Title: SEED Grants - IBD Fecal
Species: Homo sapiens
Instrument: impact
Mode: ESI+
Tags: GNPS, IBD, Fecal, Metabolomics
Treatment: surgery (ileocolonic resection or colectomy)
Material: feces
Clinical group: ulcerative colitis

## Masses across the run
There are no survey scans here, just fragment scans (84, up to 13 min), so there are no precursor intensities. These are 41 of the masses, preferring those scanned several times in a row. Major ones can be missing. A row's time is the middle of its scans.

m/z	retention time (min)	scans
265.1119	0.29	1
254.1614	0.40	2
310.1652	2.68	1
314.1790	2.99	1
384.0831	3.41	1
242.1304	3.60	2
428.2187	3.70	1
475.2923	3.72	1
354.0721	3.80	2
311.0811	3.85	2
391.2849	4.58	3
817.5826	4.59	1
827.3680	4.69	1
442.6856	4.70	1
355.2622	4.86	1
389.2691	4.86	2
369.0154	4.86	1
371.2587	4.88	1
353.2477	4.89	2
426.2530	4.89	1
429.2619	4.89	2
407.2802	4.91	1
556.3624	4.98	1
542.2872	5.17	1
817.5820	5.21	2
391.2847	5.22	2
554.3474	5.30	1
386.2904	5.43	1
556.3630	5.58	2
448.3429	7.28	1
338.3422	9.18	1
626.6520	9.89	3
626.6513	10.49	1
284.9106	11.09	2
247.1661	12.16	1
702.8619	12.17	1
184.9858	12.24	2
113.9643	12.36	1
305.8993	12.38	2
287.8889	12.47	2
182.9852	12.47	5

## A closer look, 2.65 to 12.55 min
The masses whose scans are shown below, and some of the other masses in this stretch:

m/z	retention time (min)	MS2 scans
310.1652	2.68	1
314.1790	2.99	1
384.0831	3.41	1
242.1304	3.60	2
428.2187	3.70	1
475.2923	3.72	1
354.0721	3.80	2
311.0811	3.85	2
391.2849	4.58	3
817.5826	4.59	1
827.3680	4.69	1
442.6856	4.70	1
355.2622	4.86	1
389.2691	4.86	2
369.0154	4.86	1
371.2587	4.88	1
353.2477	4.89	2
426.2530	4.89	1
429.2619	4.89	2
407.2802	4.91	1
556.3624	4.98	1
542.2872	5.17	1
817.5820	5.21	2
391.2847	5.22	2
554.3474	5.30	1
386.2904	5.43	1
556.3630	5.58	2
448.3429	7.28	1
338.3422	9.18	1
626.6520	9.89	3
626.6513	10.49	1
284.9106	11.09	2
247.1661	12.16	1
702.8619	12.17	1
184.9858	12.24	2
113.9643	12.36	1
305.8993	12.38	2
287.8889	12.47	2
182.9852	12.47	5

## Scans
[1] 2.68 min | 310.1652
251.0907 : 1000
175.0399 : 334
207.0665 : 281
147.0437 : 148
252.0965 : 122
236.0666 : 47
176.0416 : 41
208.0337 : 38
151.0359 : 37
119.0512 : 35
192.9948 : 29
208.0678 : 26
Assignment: Ion formula C16H24NO5+; adduct and structure open. A better scan would help confirm this. Confidence 0.92.
Peak assignments: 147.0437 C9H7O2+; 251.0907 C13H15O5+

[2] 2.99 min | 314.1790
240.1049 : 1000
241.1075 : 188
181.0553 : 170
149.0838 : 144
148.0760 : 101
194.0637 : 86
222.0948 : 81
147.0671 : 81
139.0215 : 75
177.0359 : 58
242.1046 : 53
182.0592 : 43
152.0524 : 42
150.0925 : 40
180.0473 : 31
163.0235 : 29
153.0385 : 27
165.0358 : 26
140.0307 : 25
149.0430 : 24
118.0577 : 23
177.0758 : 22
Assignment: Formula candidates: C16H28NO3S+, score 0.40. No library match.

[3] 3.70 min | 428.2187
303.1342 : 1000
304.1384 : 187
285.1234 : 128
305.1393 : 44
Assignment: Best ion formula, uncertain: C23H30N3O5+. Confidence 0.50.
Peak assignments: 285.1234 C16H17N2O3+; 303.1342 C16H19N2O4+

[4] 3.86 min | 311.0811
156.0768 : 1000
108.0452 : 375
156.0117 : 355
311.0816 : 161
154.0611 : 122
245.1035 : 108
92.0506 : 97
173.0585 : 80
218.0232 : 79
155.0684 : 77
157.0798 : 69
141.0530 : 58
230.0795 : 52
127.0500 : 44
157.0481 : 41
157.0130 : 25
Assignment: Likely Sulfadimethoxine, COc1cc(NS(=O)(=O)c2ccc(N)cc2)nc(OC)n1 (C12H14N4O4S, [M+H]+). Confidence 0.79.
Possible structures for C12H14N4O4S [M+H]+ (probability): Sulfadimethoxine, COc1cc(NS(=O)(=O)c2ccc(N)cc2)nc(OC)n1 (0.79); sulphamoprine, COc1cc(OC)nc(NS(=O)(=O)c2ccc(N)cc2)n1 (0.09); Sulfadoxine, COc1ncnc(NS(=O)(=O)c2ccc(N)cc2)c1OC (0.05); none of these (0.07)
Peak assignments: 108.0452 C6H6NO+; 127.0500 C5H7N2O2+; 154.0611 C6H8N3O2+ (piece *Nc1cc(OC)nc(OC)n1); 156.0117 C6H6NO2S+ (piece *S(=O)(=O)c1ccc(N)cc1); 156.0768 C6H10N3O2+ (piece *Nc1cc(OC)nc(OC)n1); 218.0232 C6H8N3O4S+ (piece *S(=O)(=O)Nc1cc(OC)nc(OC)n1); 245.1035 C12H13N4O2+; 311.0816 C12H15N4O4S+ precursor

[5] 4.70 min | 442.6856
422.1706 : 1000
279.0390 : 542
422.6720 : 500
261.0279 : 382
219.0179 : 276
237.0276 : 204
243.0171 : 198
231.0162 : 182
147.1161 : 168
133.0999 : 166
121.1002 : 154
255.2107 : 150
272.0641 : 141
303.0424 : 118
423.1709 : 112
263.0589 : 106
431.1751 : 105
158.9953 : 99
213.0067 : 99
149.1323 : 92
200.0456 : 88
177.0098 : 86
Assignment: By mass alone: 149.1323 C11H17+. Formula: undetermined. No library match.

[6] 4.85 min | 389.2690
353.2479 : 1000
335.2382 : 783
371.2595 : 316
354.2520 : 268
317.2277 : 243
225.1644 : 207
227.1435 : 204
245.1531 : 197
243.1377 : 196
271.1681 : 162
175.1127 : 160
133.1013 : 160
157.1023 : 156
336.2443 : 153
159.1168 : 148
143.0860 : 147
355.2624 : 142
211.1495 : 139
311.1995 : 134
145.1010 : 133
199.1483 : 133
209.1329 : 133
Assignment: Likely 7-Ketodeoxycholic acid, CC(CCC(=O)O)C1CCC2C3C(=O)CC4CC(O)CCC4(C)C3CC(O)C12C (C24H38O5, [M+H-H2O]+). Confidence 0.70.
Possible structures (probability): 7-Ketodeoxycholic acid, CC(CCC(=O)O)C1CCC2C3C(=O)CC4CC(O)CCC4(C)C3CC(O)C12C as [M+H-H2O]+ (0.70); CC(CCC(=O)O)C1CCC2C3=CCC4CC(O)CCC4(C)C3=CC(O)C21C as [M+H]+ (0.04); none of these (0.26)
Peak assignments: 133.1013 C10H13+; 143.0860 C11H11+; 145.1010 C11H13+; 159.1168 C12H15+; 175.1127 C12H15O+; 199.1483 C15H19+; 209.1329 C16H17+; 225.1644 C17H21+; 227.1435 C16H19O+; 243.1377 C16H19O2+; 245.1531 C16H21O2+; 317.2277 C24H29+; 335.2382 C24H31O+; 353.2479 C24H33O2+; 371.2595 C24H35O3+

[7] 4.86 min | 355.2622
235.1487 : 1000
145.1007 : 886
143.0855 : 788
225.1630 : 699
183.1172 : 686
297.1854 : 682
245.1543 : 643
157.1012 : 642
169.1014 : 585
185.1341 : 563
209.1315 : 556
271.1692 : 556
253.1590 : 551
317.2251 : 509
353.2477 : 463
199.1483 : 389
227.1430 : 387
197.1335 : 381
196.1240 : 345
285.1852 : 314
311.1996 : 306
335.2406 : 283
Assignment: Ion formula C24H35O2+; adduct and structure open. Confidence 0.92.
Possible structures for C24H38O4 [M+H-2H2O]+ (probability): Apocholic acid, CC(CCC(=O)O)C1CCC2=C3CCC4CC(O)CCC4(C)C3CC(O)C21C (0.10); 3a,7k-chenodeoxy-cholic-acid, CC(CCC(=O)O)C1CCC2C3C(=O)CC4CC(O)CCC4(C)C3CCC12C (0.06); none of these (0.84)
Peak assignments: 143.0855 C11H11+; 145.1007 C11H13+; 157.1012 C12H13+; 169.1014 C13H13+; 183.1172 C14H15+; 196.1240 C15H16+•; 197.1335 C15H17+; 199.1483 C15H19+; 225.1630 C17H21+; 227.1430 C16H19O+; 245.1543 C16H21O2+; 253.1590 C18H21O+; 271.1692 C18H23O2+; 285.1852 C19H25O2+; 297.1854 C20H25O2+; 311.1996 C21H27O2+

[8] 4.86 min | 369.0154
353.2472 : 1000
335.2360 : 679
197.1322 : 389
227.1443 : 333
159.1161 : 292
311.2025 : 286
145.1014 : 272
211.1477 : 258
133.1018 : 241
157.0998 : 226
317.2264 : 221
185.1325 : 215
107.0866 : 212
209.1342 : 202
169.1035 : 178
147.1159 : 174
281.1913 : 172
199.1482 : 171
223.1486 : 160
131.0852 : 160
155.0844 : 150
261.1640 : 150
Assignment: By mass alone: 145.1014 C11H13+, 133.1018 C10H13+, 131.0852 C10H11+. Formula: undetermined. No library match.

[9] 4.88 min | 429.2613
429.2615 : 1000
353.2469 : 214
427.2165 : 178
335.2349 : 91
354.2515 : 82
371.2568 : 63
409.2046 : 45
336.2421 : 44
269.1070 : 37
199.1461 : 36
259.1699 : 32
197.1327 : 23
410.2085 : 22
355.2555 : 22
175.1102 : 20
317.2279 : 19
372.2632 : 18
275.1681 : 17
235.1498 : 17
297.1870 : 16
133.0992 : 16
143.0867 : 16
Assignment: [M+Na]+ of C24H38O5; best candidate, uncertain: 7-Ketodeoxycholic acid, CC(CCC(=O)O)C1CCC2C3C(=O)CC4CC(O)CCC4(C)C3CC(O)C12C. Confidence 0.54.
Possible structures for C24H38O5 [M+Na]+ (probability): 7-Ketodeoxycholic acid, CC(CCC(=O)O)C1CCC2C3C(=O)CC4CC(O)CCC4(C)C3CC(O)C12C (0.54); CC(CCC(=O)O)C1CCC2C3C(=O)C(O)C4CC(O)CCC4(C)C3CCC12C (0.07); CC(CCC(=O)O)C1CCC2C3C(=O)CC4CC(O)CCC4(C)C3C(O)CC12C (0.06); none of these (0.33)
Peak assignments: 175.1102 C10H16NaO+; 197.1327 C15H17+; 259.1699 C17H23O2+; 335.2349 C22H32NaO+; 336.2421 C22H33NaO+•; 353.2469 C24H33O2+; 371.2568 C22H36NaO3+; 429.2615 C24H38NaO5+ precursor

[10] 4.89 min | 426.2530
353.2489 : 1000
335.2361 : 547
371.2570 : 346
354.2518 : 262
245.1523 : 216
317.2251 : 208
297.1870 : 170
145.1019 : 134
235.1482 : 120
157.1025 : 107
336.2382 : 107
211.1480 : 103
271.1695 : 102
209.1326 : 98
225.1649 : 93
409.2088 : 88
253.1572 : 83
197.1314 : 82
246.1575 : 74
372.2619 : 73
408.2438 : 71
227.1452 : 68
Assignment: By mass alone: 145.1019 C11H13+. Formula: undetermined. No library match.

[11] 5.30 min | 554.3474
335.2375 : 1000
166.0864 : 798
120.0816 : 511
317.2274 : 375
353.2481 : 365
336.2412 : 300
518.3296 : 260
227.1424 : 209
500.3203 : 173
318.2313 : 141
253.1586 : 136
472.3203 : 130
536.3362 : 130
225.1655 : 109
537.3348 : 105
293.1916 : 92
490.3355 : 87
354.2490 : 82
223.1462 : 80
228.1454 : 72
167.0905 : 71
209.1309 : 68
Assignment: Ion C33H48NO6+, likely [M+H]+ of C33H47NO6; structure open. Confidence 0.87.
Possible structures for C33H47NO6 [M+H]+ (probability): CC(CCC(=O)NC(Cc1ccccc1)C(=O)O)C1CCC2C3C(=O)CC4CC(O)CCC4(C)C3CC(O)C12C (in silico) (0.20); none of these (0.80)
Peak assignments: 120.0816 C8H10N+; 166.0864 C9H12NO2+; 227.1424 C16H19O+; 253.1586 C18H21O+; 317.2274 C24H29+; 335.2375 C24H31O+; 353.2481 C24H33O2+; 472.3203 C32H42NO2+; 536.3362 C33H46NO5+

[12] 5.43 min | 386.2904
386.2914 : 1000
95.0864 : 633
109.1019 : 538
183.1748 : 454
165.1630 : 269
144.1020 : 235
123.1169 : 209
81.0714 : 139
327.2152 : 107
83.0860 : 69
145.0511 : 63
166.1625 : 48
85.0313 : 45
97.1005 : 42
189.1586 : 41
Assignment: Best ion formula, uncertain: C21H40NO5+. A better scan would help confirm this. Confidence 0.70.
Peak assignments: 83.0860 C6H11+; 95.0864 C7H11+; 97.1005 C7H13+; 109.1019 C8H13+; 123.1169 C9H15+; 144.1020 C7H14NO2+; 165.1630 C12H21+; 183.1748 C12H23O+; 386.2914 C21H40NO5+ precursor

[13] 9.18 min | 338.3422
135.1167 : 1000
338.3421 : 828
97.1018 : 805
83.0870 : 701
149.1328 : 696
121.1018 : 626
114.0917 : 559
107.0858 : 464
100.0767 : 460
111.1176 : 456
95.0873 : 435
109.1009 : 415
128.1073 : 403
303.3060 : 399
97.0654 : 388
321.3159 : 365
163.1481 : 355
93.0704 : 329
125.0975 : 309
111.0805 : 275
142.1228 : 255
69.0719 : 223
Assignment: Ion C22H44NO+, likely [M+H]+ of C22H43NO; structure open. Confidence 0.96.
Peak assignments: 93.0704 C7H9+; 97.0654 C6H9O+; 97.1018 C7H13+; 100.0767 C5H10NO+; 107.0858 C8H11+; 109.1009 C8H13+; 111.0805 C7H11O+; 111.1176 C8H15+; 114.0917 C6H12NO+; 121.1018 C9H13+; 128.1073 C7H14NO+; 135.1167 C10H15+; 142.1228 C8H16NO+; 149.1328 C11H17+; 163.1481 C12H19+; 303.3060 C22H39+; 321.3159 C22H41O+; 338.3421 C22H44NO+ precursor

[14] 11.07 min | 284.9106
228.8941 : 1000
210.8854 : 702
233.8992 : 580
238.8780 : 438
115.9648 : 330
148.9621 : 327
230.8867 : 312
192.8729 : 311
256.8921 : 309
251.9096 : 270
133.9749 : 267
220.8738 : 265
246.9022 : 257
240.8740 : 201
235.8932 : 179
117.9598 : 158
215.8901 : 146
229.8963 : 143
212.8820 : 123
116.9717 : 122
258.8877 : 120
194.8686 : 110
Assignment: Likely inorganic or metal-containing ion. Confidence 0.80.

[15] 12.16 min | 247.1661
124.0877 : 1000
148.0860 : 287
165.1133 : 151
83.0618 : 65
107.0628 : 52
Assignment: Best ion formula, uncertain: C12H19N6+. Confidence 0.74.
Peak assignments: 124.0877 C6H10N3+; 165.1133 C8H13N4+

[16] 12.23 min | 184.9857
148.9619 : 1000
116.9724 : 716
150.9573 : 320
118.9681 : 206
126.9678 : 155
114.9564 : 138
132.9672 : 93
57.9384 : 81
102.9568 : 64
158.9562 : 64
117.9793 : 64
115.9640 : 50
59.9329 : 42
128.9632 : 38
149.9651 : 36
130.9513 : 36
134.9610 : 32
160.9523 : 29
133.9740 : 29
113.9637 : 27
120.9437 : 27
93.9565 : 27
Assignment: Likely inorganic or metal-containing ion. Confidence 0.80.

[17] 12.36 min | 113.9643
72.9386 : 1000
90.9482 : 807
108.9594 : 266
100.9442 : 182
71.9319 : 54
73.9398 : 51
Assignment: Likely iron adduct ion: FeC2H4NO+. Confidence 0.97.

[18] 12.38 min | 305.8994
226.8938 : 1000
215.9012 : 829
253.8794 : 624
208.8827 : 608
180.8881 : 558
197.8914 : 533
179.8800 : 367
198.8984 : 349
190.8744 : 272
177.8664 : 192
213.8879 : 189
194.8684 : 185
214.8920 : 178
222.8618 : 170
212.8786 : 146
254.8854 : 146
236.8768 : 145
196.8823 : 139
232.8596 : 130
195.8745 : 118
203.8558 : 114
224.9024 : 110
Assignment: Likely inorganic or metal-containing ion. Confidence 0.80.

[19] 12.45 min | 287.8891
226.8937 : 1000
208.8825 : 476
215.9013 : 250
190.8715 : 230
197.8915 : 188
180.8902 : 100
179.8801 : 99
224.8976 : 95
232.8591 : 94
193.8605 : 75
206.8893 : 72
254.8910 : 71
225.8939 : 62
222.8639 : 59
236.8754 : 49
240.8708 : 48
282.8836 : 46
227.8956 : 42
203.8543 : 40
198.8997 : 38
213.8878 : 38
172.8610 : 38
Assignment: Likely inorganic or metal-containing ion. Confidence 0.80.

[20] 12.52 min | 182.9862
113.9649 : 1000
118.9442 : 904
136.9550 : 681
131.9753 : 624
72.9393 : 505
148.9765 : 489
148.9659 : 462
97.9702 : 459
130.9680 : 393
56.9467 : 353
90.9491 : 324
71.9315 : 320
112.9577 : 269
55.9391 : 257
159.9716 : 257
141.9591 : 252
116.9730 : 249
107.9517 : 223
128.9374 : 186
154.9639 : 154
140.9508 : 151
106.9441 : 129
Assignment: Likely inorganic or metal-containing ion. Confidence 0.80.

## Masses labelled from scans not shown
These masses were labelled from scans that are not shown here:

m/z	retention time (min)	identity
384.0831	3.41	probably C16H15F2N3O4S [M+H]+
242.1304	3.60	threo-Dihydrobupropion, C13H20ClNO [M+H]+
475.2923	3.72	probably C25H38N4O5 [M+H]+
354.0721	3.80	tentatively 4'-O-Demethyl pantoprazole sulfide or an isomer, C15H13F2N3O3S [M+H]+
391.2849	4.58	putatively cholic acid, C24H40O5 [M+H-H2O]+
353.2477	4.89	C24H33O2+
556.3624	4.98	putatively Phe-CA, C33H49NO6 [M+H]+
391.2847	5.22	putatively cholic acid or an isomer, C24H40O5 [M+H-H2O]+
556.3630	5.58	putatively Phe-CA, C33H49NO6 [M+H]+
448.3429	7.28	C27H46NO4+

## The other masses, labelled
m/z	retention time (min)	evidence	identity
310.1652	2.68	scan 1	probably C16H24NO5+
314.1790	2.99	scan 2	unassigned
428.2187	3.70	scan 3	tentatively C23H30N3O5+
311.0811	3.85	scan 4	likely Sulfadimethoxine, C12H14N4O4S [M+H]+, often an added standard
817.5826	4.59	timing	probably [2M+H]+ of the molecule that gives 391.2849 (putatively cholic acid)
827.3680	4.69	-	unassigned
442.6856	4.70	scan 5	unassigned
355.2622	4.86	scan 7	C24H35O2+
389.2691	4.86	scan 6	likely 7-Ketodeoxycholic acid, C24H38O5 [M+H-H2O]+
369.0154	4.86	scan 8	unassigned
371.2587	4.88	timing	probably [M+H-2H2O]+ of the molecule that gives 389.2691 (likely 7-Ketodeoxycholic acid)
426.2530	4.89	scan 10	unassigned
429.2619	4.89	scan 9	tentatively 7-Ketodeoxycholic acid, C24H38O5 [M+Na]+
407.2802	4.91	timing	probably [M+H]+ of the molecule that gives 389.2691 (likely 7-Ketodeoxycholic acid)
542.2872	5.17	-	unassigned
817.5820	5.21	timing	probably [2M+H]+ of the molecule that gives 391.2847 (putatively cholic acid or an isomer)
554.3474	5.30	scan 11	probably C33H47NO6 [M+H]+
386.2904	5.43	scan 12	tentatively C21H40NO5+
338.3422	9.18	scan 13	probably C22H43NO [M+H]+
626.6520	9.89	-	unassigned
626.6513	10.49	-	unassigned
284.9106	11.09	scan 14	probably an inorganic or metal-containing ion
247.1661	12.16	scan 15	tentatively C12H19N6+
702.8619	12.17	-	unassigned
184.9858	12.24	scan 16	probably an inorganic or metal-containing ion
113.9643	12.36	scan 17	probably an iron adduct ion
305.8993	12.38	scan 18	probably an inorganic or metal-containing ion
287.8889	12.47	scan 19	probably an inorganic or metal-containing ion
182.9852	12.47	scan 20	probably an inorganic or metal-containing ion

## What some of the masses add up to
- At 4.58 min, 2 masses probably come from one molecule, putatively cholic acid (C24H40O5): 391.2849 [M+H-H2O]+ and 817.5826 [2M+H]+.
- At 4.86 min, 3 masses probably come from one molecule, likely 7-Ketodeoxycholic acid (C24H38O5): 389.2691 [M+H-H2O]+, 407.2802 [M+H]+ and 371.2587 [M+H-2H2O]+.
- At 5.22 min, 2 masses probably come from one molecule, putatively cholic acid or an isomer (C24H40O5): 391.2847 [M+H-H2O]+ and 817.5820 [2M+H]+.